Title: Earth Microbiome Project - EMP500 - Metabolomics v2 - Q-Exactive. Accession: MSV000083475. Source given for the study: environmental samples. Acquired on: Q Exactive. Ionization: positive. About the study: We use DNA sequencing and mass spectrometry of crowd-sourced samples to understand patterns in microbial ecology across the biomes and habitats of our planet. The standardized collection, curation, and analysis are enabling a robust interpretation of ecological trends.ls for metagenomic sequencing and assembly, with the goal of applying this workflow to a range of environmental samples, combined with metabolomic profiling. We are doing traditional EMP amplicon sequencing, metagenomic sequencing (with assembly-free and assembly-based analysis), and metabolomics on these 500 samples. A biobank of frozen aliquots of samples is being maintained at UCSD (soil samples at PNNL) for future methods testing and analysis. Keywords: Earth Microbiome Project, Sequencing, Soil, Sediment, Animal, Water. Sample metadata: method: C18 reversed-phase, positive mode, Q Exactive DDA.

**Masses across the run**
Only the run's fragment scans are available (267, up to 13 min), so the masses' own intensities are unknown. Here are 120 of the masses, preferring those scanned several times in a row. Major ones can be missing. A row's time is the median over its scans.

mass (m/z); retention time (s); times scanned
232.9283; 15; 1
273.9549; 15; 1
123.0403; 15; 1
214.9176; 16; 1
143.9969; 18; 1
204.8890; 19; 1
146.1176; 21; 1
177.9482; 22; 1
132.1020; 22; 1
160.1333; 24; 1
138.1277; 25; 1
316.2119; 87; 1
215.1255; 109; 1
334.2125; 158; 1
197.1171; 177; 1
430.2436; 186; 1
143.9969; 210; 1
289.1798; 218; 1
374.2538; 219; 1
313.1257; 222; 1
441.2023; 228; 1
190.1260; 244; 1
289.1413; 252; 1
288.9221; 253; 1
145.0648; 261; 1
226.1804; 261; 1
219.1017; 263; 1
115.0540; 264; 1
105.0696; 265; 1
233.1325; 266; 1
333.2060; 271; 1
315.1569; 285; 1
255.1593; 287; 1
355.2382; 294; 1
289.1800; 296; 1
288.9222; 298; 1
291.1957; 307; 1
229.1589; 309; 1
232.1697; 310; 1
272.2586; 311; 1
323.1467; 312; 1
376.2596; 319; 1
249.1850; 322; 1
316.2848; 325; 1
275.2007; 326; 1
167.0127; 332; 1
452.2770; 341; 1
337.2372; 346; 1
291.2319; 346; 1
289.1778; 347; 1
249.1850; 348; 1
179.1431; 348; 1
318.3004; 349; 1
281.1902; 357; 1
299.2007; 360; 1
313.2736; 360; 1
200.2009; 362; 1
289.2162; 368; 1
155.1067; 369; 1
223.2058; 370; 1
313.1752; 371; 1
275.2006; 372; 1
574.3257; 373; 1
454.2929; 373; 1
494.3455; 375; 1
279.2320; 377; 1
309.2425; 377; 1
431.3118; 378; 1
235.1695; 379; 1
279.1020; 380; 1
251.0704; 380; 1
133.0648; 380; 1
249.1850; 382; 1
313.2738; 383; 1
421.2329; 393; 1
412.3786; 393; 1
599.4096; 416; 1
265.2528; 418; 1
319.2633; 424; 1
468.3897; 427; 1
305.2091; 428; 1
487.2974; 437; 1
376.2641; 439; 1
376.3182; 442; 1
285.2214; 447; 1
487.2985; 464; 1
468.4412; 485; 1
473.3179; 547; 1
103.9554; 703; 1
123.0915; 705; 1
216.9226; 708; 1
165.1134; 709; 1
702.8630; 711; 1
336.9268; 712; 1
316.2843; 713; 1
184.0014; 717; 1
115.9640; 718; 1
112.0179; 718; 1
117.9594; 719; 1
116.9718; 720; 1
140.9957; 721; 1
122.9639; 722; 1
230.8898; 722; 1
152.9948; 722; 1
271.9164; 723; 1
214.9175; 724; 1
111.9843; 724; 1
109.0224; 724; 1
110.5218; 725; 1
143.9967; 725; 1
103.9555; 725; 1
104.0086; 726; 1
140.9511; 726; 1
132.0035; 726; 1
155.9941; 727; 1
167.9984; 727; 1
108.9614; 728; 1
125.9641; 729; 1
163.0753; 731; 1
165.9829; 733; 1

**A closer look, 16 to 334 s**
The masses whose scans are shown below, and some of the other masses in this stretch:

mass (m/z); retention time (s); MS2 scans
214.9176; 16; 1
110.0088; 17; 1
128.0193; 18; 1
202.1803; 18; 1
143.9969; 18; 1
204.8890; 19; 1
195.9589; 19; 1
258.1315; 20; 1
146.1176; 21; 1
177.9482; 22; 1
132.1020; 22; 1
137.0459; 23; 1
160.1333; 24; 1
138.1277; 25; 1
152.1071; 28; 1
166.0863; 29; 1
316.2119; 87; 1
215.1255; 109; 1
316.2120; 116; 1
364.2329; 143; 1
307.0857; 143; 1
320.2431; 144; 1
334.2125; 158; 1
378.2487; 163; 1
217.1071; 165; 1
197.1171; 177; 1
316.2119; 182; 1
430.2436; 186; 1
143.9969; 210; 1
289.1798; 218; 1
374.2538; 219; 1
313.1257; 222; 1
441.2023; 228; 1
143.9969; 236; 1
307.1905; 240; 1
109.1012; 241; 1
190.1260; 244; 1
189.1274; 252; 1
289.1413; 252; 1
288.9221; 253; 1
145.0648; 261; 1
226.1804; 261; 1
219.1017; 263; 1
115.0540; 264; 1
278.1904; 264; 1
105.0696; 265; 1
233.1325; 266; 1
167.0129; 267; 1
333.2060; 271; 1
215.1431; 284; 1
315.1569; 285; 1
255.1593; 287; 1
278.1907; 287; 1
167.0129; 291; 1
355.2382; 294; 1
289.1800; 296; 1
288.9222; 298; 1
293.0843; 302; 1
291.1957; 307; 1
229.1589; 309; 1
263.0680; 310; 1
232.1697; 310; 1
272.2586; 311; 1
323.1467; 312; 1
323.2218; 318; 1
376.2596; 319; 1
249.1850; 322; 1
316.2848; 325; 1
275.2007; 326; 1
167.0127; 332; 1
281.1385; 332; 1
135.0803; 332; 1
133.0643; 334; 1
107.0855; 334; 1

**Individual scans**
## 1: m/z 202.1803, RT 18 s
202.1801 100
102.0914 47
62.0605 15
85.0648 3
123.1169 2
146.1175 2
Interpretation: C11H23NO2, seen as [M+H]+. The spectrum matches 4-Hydroxy-1-(2-hydroxyethyl)-2,2,6,6-tetramethylpiperidine, CC1(C)CC(O)CC(C)(C)N1CCO (MSI level 2). No standard was run, so an isomer is possible.
Peak assignments:
  202.1801: C11H24NO2+ (precursor)
  146.1175: C7H16NO2+ (loss of C4H8)
  123.1169: C9H15+
  102.0914: C5H12NO+
  85.0648: C5H9O+
  62.0605: C2H8NO+

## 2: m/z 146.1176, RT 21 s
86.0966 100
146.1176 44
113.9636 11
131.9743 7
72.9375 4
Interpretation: The ion is C7H16NO2+. Confidence 0.99. Class: Carboxylic acids and derivatives.
Peak assignments:
  146.1176: C7H16NO2+ (precursor)
  86.0966: C5H12N+ (loss of C2H4O2)

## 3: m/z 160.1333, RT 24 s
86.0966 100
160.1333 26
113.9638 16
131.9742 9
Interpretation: The ion is C8H18NO2+. Confidence 0.97.
Peak assignments:
  160.1333: C8H18NO2+ (precursor)
  86.0966: C5H12N+ (loss of C3H6O2)

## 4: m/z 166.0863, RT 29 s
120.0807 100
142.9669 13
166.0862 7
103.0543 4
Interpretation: The ion is C9H12NO2+. Confidence 1.00.
Peak assignments:
  166.0862: C9H12NO2+ (precursor)
  120.0807: C8H10N+ (loss of CH2O2)
  103.0543: C8H7+ (loss of CH5NO2)

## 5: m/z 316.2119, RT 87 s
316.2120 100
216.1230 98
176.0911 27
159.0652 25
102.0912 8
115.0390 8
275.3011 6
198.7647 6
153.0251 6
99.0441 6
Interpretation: [M+H]+ of C16H29NO5; best candidate, uncertain: COC(=O)CCC(=O)OCCN1C(C)(C)CC(O)CC1(C)C. Confidence 0.63.
Peak assignments:
  316.2120: C16H30NO5+ (precursor)
  216.1230: C10H18NO4+
  176.0911: C7H14NO4+
  159.0652: C7H11O4+
  115.0390: C5H7O3+
  102.0912: C5H12NO+
  99.0441: C5H7O2+
Possible structures for C16H29NO5 [M+H]+ (probability):
  COC(=O)CCC(=O)OCCN1C(C)(C)CC(O)CC1(C)C: 63%
  C=C(CC(=O)OC)OOCCN1C(C)(C)CC(O)CC1(C)C: 6%
  COC(=O)CCC(=O)OCCN1C(C)(C)CCC(O)C1(C)C: 3%
  not listed: 28%

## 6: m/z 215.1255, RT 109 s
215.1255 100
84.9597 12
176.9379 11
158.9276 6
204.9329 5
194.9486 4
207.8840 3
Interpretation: Likely inorganic or metal-containing ion. Confidence 0.80.

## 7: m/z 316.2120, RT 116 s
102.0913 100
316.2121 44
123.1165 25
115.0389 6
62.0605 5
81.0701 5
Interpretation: Ion C16H30NO5+, likely [M+H]+ of C16H29NO5; structure open. Confidence 0.90. Class: Fatty Acyls.
Peak assignments:
  316.2121: C16H30NO5+ (precursor)
  123.1165: C9H15+
  115.0389: C5H7O3+
  102.0913: C5H12NO+
  81.0701: C6H9+
  62.0605: C2H8NO+
Possible structures for C16H29NO5 [M+H]+ (probability):
  COC(=O)CCC(=O)OCCN1C(C)(C)CC(O)CC1(C)C: 11%
  CC1(C)CC(OC(=O)CCCC(=O)O)CC(C)(C)N1CCO (in silico): 3%
  COC(=O)CCC(=O)OC1CC(C)(C)N(CCO)C(C)(C)C1 (in silico): 3%
  not listed: 83%

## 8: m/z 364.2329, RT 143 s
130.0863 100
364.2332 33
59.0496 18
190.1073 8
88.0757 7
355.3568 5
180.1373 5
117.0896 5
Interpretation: Ion formula probably C17H34NO7+. Another ion of the same compound would help confirm this. Confidence 0.58.
Peak assignments:
  364.2332: C17H34NO7+ (precursor)
  190.1073: C8H16NO4+
  130.0863: C6H12NO2+
  88.0757: C4H10NO+
  59.0496: C3H7O+

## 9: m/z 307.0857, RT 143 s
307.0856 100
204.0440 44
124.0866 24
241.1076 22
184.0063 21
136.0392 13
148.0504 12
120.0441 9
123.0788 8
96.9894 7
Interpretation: [M+H]+ of C13H14N4O3S, probably Cc1cc(C)nc(NS(=O)(=O)c2ccc(NC=O)cc2)n1. Confidence 0.71. Class: Benzene and substituted derivatives.
Peak assignments:
  307.0856: C13H15N4O3S+ (precursor)
  241.1076: C13H13N4O+ (loss of H2O2S)
  204.0440: C6H10N3O3S+
  184.0063: C7H6NO3S+
  148.0504: C7H6N3O+
  136.0392: C7H6NO2+
  124.0866: C6H10N3+
  123.0788: C6H9N3+•
  120.0441: C7H6NO+
Possible structures for C13H14N4O3S [M+H]+ (probability):
  Cc1cc(C)nc(NS(=O)(=O)c2ccc(NC=O)cc2)n1: 71%
  not listed: 29%

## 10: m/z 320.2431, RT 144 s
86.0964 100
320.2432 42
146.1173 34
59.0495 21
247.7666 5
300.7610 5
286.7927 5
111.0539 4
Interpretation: Fragments with one fitting formula: 146.1173 C7H16NO2+, 86.0964 C5H12N+, 59.0495 C3H7O+. Possible markers: 86.0964 (leucine or isoleucine immonium). Ranked ion formulas (unconfirmed): C16H34NO5+, score 0.77. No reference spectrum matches.

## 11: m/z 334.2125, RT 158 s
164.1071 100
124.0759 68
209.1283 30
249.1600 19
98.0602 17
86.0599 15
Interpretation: Ion C18H28N3O3+, likely [M+H]+ of C18H27N3O3; structure open. Confidence 0.92.
Peak assignments:
  249.1600: C14H21N2O2+ (loss of C4H7NO)
  209.1283: C11H17N2O2+
  164.1071: C10H14NO+
  124.0759: C7H10NO+
  98.0602: C5H8NO+
  86.0599: C4H8NO+
Possible structures for C18H27N3O3 [M+H]+ (probability):
  O=C1CCCN1C=CCC(CCN1CCCC1=O)N1CCCC1=O (in silico): 7%
  O=C1CCCN1C1CC(N2CCCC2=O)CC(N2CCCC2=O)C1 (in silico): 3%
  not listed: 90%

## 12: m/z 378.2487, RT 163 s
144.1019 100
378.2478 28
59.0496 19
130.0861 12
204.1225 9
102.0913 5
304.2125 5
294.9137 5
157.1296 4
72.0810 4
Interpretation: The ion is best explained as C18H36NO7+.
Peak assignments:
  378.2478: C18H36NO7+ (precursor)
  304.2125: C15H30NO5+ (loss of C3H6O2)
  204.1225: C9H18NO4+
  59.0496: C3H7O+

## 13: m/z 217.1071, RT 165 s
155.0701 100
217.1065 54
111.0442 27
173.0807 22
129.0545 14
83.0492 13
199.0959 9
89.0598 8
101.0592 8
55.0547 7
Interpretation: [M+H]+ of C10H16O5; best candidate, uncertain: Lactone G (AA-DEG), O=C1CCCCC(=O)OCCOCCO1. Confidence 0.61.
Peak assignments:
  217.1065: C10H17O5+ (precursor)
  199.0959: C10H15O4+ (loss of H2O)
  173.0807: C8H13O4+ (loss of C2H4O)
  155.0701: C8H11O3+ (loss of C2H6O2)
  129.0545: C6H9O3+ (loss of C4H8O2)
  111.0442: C6H7O2+
  101.0592: C5H9O2+
  89.0598: C4H9O2+
  83.0492: C5H7O+
  55.0547: C4H7+
Possible structures for C10H16O5 [M+H]+ (probability):
  Lactone G (AA-DEG), O=C1CCCCC(=O)OCCOCCO1: 61%
  not listed: 39%

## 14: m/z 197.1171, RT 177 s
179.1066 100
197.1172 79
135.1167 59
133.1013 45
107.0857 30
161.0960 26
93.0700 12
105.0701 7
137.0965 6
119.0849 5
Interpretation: Putatively Loliolide (C11H16O3, [M+H]+): CC1(C)CC(O)CC2(C)OC(=O)C=C12. (Organoheterocyclic compounds > Benzofurans).
Peak assignments:
  197.1172: C11H17O3+ (precursor)
  179.1066: C11H15O2+ (loss of H2O)
  161.0960: C11H13O+ (loss of 2 H2O)
  137.0965: C9H13O+ (loss of C2H4O2)
  135.1167: C10H15+ (loss of CH2O3)
  133.1013: C10H13+ (loss of CH2O2 + H2O)
  119.0849: C9H11+ (loss of C2H6O3)
  107.0857: C8H11+ (loss of C3H6O3)
  105.0701: C8H9+ (loss of C3H8O3)
  93.0700: C7H9+

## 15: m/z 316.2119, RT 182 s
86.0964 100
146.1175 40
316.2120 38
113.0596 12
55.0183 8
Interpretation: Ion C16H30NO5+, likely [M+H]+ of C16H29NO5; structure open. A better scan would help confirm this. Confidence 0.84.
Peak assignments:
  316.2120: C16H30NO5+ (precursor)
  146.1175: C7H16NO2+
  113.0596: C6H9O2+
  86.0964: C5H12N+
  55.0183: C3H3O+
Possible structures for C16H29NO5 [M+H]+ (probability):
  CC(C)CC(NC(=O)CCCCCCCCC(=O)O)C(=O)O (in silico): 8%
  CCC(C)C(NC(=O)CCCCCCCCC(=O)O)C(=O)O (in silico): 4%
  not listed: 88%

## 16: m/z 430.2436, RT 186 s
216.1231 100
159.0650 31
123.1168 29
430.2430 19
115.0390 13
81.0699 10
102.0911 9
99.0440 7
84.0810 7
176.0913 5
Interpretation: The ion is C21H36NO8+. Confidence 0.99. Class: Carboxylic acids and derivatives.
Peak assignments:
  430.2430: C21H36NO8+ (precursor)
  216.1231: C10H18NO4+
  176.0913: C7H14NO4+
  159.0650: C7H11O4+
  123.1168: C9H15+
  115.0390: C5H7O3+
  102.0911: C5H12NO+
  99.0440: C5H7O2+
  84.0810: C5H10N+
  81.0699: C6H9+

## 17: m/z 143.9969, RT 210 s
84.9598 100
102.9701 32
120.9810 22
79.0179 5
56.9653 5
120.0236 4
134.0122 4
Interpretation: Likely inorganic or metal-containing ion. Confidence 0.80.

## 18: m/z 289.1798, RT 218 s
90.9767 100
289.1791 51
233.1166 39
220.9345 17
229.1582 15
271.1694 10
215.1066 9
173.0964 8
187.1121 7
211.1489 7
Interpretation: Ion formula probably C18H25O3+. Much of the strong signal is not assigned to this ion.

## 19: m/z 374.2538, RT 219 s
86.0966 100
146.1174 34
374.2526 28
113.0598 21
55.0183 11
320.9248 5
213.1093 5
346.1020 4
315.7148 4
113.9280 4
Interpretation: Ion C19H36NO6+, likely [M+H]+ of C19H35NO6; structure open. A better scan would help confirm this. Confidence 0.87.
Peak assignments:
  374.2526: C19H36NO6+ (precursor)
  146.1174: C7H16NO2+
  113.0598: C6H9O2+
  86.0966: C5H12N+
  55.0183: C3H3O+

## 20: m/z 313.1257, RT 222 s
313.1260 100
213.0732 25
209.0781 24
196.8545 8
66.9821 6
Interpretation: Ion C13H22NaO7+, likely [M+Na]+ of C13H22O7; structure open. Confidence 0.77.
Peak assignments:
  313.1260: C13H22NaO7+ (precursor)
  213.0732: C8H14NaO5+
  209.0781: C9H14NaO4+
Possible structures for C13H22O7 [M+Na]+ (probability):
  COC(=O)CC(C)OC(=O)CC(C)OC(=O)CC(C)O: 36%
  not listed: 64%

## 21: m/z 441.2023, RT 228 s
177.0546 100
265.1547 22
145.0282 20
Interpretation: C24H28N2O6, seen as [M+H]+; assigned to Diferuloyl putrescine, COc1cc(C=CC(=O)NCCCCNC(=O)C=Cc2ccc(O)c(OC)c2)ccc1O. Confidence 0.94. Class: Cinnamic acids and derivatives.
Peak assignments:
  265.1547: C14H21N2O3+
  177.0546: C10H9O3+ feruloyl acylium
  145.0282: C9H5O2+
Possible structures for C24H28N2O6 [M+H]+ (probability):
  Diferuloyl putrescine, COc1cc(C=CC(=O)NCCCCNC(=O)C=Cc2ccc(O)c(OC)c2)ccc1O: 94%
  not listed: 6%

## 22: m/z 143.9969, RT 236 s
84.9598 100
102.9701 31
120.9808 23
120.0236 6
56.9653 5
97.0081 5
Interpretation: Likely inorganic or metal-containing ion. Confidence 0.80.

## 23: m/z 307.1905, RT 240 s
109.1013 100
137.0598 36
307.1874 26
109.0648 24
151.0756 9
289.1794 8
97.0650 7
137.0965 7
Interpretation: The ion is C18H27O4+. Confidence 0.99.
Peak assignments:
  307.1874: C18H27O4+ (precursor)
  289.1794: C18H25O3+ (loss of H2O)
  151.0756: C9H11O2+
  137.0965: C9H13O+
  137.0598: C8H9O2+
  109.1013: C8H13+
  109.0648: C7H9O+
  97.0650: C6H9O+

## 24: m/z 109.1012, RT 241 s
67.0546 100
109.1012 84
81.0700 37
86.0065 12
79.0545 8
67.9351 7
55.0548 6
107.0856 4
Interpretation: The ion is C8H13+. Confidence 1.00.
Peak assignments:
  109.1012: C8H13+ (precursor)
  81.0700: C6H9+ (loss of C2H4)
  79.0545: C6H7+ (loss of C2H6)
  67.0546: C5H7+ (loss of C3H6)
  55.0548: C4H7+ (loss of C4H6)

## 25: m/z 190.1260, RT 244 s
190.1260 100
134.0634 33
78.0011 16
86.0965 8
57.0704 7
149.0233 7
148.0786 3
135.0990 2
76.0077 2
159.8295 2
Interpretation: Ion C9H20NOS+, likely [M+H]+ of C9H19NOS; structure open. Confidence 0.87.
Peak assignments:
  190.1260: C9H20NOS+ (precursor)
  148.0786: C6H14NOS+ (loss of C3H6)
  134.0634: C5H12NOS+ (loss of C4H8)
  86.0965: C5H12N+
  78.0011: CH4NOS+
  57.0704: C4H9+

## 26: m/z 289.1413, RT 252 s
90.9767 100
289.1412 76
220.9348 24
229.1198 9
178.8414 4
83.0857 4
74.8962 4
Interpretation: Ion formula probably C15H22NaO4+. A better scan would help confirm this. Much of the strong signal is not assigned to this ion.

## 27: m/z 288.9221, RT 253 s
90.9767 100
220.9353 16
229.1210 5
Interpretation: Likely inorganic or metal-containing ion. Confidence 0.80.

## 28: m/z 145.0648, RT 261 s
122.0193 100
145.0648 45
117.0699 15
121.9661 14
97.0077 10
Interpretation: Ion formula probably C10H9O+. Another ion of the same compound would help confirm this. Much of the strong signal is not assigned to this ion.

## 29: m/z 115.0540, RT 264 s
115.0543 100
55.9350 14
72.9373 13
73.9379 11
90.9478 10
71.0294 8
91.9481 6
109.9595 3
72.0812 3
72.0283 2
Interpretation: Likely inorganic or metal-containing ion. A better scan would help confirm this. Confidence 0.78.

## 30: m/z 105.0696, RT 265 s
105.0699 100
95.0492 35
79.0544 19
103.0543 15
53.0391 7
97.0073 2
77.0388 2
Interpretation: The ion is C8H9+.

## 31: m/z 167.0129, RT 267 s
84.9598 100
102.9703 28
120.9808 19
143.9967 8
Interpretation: Likely inorganic or metal-containing ion. Confidence 0.80.

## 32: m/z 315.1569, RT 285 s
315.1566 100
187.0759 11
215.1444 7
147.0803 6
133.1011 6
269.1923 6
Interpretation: Ion formula probably C17H24NaO4+. Confidence 0.84.
Peak assignments:
  315.1566: C17H24NaO4+ (precursor)
  187.0759: C12H11O2+
  147.0803: C10H11O+
  133.1011: C10H13+
Possible structures for C17H24O4 [M+Na]+ (probability):
  CC(=O)OC1c2c(C)coc2CC2(O)CCCC(C)C12C: 8%
  CC(=O)OC1c2c(C)coc2CC2C(O)CCC(C)C12C: 5%
  not listed: 87%

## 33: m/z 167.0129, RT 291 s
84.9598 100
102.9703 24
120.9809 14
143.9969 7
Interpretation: Likely inorganic or metal-containing ion. Confidence 0.80.

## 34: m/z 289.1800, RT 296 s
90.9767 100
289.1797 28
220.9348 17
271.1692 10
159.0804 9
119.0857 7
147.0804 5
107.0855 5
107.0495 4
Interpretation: The ion is C18H25O3+. A better scan would help confirm this. Much of the strong signal is not assigned to this ion.

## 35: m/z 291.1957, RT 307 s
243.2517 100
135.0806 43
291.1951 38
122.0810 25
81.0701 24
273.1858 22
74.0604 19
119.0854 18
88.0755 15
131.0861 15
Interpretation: Ion formula probably C18H27O3+. Confidence 0.53.
Peak assignments:
  291.1951: C18H27O3+ (precursor)
  273.1858: C18H25O2+ (loss of H2O)
  135.0806: C9H11O+
  131.0861: C10H11+
  119.0854: C9H11+
  81.0701: C6H9+

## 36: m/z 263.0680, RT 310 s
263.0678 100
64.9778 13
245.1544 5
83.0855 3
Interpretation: Ion formula probably C15H12NaO3+. Another ion of the same compound would help confirm this.

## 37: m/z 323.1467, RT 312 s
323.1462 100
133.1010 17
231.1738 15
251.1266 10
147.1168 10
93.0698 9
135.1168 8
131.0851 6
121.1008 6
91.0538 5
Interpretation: Ion formula probably C15H24NaO6+. A better scan would help confirm this. Confidence 0.76.
Peak assignments:
  323.1462: C15H24NaO6+ (precursor)
  147.1168: C11H15+
  135.1168: C10H15+
  133.1010: C10H13+
  131.0851: C10H11+
  121.1008: C9H13+
  93.0698: C7H9+
  91.0538: C7H7+

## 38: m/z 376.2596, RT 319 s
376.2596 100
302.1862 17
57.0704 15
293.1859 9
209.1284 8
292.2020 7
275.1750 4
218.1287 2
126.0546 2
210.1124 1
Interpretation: [M+H]+ of C21H33N3O3, probably CC(C)(C)C(=O)Nc1cc(NC(=O)C(C)(C)C)cc(NC(=O)C(C)(C)C)c1. Confidence 0.74. Class: Benzene and substituted derivatives.
Peak assignments:
  376.2596: C21H34N3O3+ (precursor)
  302.1862: C17H24N3O2+ (loss of C4H10O)
  293.1859: C16H25N2O3+ (loss of C5H9N)
  292.2020: C16H26N3O2+ (loss of C5H8O)
  275.1750: C16H23N2O2+
  218.1287: C12H16N3O+
  210.1124: C11H16NO3+
  209.1284: C11H17N2O2+
  126.0546: C6H8NO2+
  57.0704: C4H9+
Possible structures for C21H33N3O3 [M+H]+ (probability):
  CC(C)(C)C(=O)Nc1cc(NC(=O)C(C)(C)C)cc(NC(=O)C(C)(C)C)c1: 74%
  not listed: 26%

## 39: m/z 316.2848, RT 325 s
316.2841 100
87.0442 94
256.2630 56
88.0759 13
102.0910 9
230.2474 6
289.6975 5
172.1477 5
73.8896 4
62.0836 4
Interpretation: [M+H]+ of C18H37NO3; a weak lead is 2-[dodecyl(2-hydroxyethyl)amino]ethyl acetate, CCCCCCCCCCCCN(CCO)CCOC(C)=O or something close to it. Confidence 0.51.
Peak assignments:
  316.2841: C18H38NO3+ (precursor)
  256.2630: C16H34NO+ (loss of C2H4O2)
  230.2474: C14H32NO+ (loss of C4H6O2)
  102.0910: C5H12NO+
  88.0759: C4H10NO+
  87.0442: C4H7O2+
Possible structures for C18H37NO3 [M+H]+ (probability):
  2-[dodecyl(2-hydroxyethyl)amino]ethyl acetate, CCCCCCCCCCCCN(CCO)CCOC(C)=O: 35%
  not listed: 65%

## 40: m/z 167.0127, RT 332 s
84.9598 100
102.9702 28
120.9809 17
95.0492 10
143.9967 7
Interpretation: Likely inorganic or metal-containing ion. Confidence 0.80.

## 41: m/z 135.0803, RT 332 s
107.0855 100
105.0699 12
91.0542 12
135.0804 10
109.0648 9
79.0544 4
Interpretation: Ion C9H11O+, likely [M+H]+ of C9H10O; structure open. Confidence 0.88. Class: Benzene and substituted derivatives.
Peak assignments:
  135.0804: C9H11O+ (precursor)
  109.0648: C7H9O+ (loss of C2H2)
  107.0855: C8H11+ (loss of CO)
  105.0699: C8H9+ (loss of CH2O)
  91.0542: C7H7+ (loss of C2H4O)
  79.0544: C6H7+ (loss of C3H4O)
Possible structures for C9H10O [M+H]+ (probability):
  3,4-Dimethylbenzaldehyde, Cc1ccc(C=O)cc1C: 15%
  2,4-Dimethylbenzaldehyde, Cc1ccc(C=O)c(C)c1: 7%
  3,5-Dimethylbenzaldehyde, Cc1cc(C)cc(C=O)c1: 4%
  not listed: 74%

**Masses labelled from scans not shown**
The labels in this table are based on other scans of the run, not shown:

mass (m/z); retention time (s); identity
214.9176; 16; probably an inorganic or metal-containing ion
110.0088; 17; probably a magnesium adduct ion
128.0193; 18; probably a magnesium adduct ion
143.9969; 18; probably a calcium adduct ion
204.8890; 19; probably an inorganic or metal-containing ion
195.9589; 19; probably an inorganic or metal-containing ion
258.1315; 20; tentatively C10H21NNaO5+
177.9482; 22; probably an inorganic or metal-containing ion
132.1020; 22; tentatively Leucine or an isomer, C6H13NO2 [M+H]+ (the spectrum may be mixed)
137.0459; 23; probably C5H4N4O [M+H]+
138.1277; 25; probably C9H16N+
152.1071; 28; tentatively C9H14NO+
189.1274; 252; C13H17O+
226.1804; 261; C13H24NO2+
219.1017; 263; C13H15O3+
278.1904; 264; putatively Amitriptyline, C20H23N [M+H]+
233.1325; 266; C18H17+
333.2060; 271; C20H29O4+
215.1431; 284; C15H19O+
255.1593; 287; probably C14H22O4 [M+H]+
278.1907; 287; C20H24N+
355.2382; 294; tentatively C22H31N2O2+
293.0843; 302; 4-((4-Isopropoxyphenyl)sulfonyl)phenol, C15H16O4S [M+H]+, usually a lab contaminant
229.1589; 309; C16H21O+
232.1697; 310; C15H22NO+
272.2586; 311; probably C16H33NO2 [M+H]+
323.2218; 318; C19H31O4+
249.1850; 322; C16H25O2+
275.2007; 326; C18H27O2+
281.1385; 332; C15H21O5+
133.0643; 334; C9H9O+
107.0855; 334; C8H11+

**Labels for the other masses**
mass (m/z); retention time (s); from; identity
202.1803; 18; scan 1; putatively 4-Hydroxy-1-(2-hydroxyethyl)-2,2,6,6-tetramethylpiperidine, C11H23NO2 [M+H]+, usually a lab contaminant
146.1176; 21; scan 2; C7H16NO2+
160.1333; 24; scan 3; C8H18NO2+
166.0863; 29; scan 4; C9H12NO2+
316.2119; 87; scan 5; tentatively COC(=O)CCC(=O)OCCN1C(C)(C)CC(O)CC1(C)C, C16H29NO5 [M+H]+, usually a lab contaminant
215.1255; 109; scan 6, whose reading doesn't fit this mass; unlabelled
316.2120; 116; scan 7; probably C16H29NO5 [M+H]+
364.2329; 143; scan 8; tentatively C17H34NO7+
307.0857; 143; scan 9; likely Cc1cc(C)nc(NS(=O)(=O)c2ccc(NC=O)cc2)n1, C13H14N4O3S [M+H]+
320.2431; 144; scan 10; unlabelled
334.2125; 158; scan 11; probably C18H27N3O3 [M+H]+
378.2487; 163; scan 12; C18H36NO7+
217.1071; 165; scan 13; tentatively Lactone G (AA-DEG), C10H16O5 [M+H]+, usually a lab contaminant
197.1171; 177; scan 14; putatively Loliolide, C11H16O3 [M+H]+
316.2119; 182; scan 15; probably C16H29NO5 [M+H]+
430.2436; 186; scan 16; C21H36NO8+
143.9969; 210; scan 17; probably an inorganic or metal-containing ion
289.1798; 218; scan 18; tentatively C18H25O3+ (the spectrum may be mixed)
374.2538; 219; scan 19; probably C19H35NO6 [M+H]+
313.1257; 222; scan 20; probably C13H22O7 [M+Na]+
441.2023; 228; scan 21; Diferuloyl putrescine, C24H28N2O6 [M+H]+
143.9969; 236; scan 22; probably an inorganic or metal-containing ion
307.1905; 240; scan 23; C18H27O4+
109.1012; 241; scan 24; C8H13+
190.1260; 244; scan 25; probably C9H19NOS [M+H]+
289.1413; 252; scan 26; tentatively C15H22NaO4+ (the spectrum may be mixed)
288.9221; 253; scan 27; probably an inorganic or metal-containing ion
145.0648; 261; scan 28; tentatively C10H9O+ (the spectrum may be mixed)
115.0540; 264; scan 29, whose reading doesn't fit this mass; unlabelled
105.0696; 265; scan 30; probably C8H9+
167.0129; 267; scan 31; probably an inorganic or metal-containing ion
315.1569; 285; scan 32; tentatively C17H24NaO4+
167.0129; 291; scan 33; probably an inorganic or metal-containing ion
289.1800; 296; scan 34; probably C18H25O3+ (the spectrum may be mixed)
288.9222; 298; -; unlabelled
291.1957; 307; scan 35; tentatively C18H27O3+
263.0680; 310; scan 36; tentatively C15H12NaO3+
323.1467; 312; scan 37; tentatively C15H24NaO6+
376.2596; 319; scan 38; likely CC(C)(C)C(=O)Nc1cc(NC(=O)C(C)(C)C)cc(NC(=O)C(C)(C)C)c1, C21H33N3O3 [M+H]+, usually a lab contaminant
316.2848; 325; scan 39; tentatively 2-[dodecyl(2-hydroxyethyl)amino]ethyl acetate or an isomer, C18H37NO3 [M+H]+, usually a lab contaminant
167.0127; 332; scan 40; probably an inorganic or metal-containing ion
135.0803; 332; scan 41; probably C9H10O [M+H]+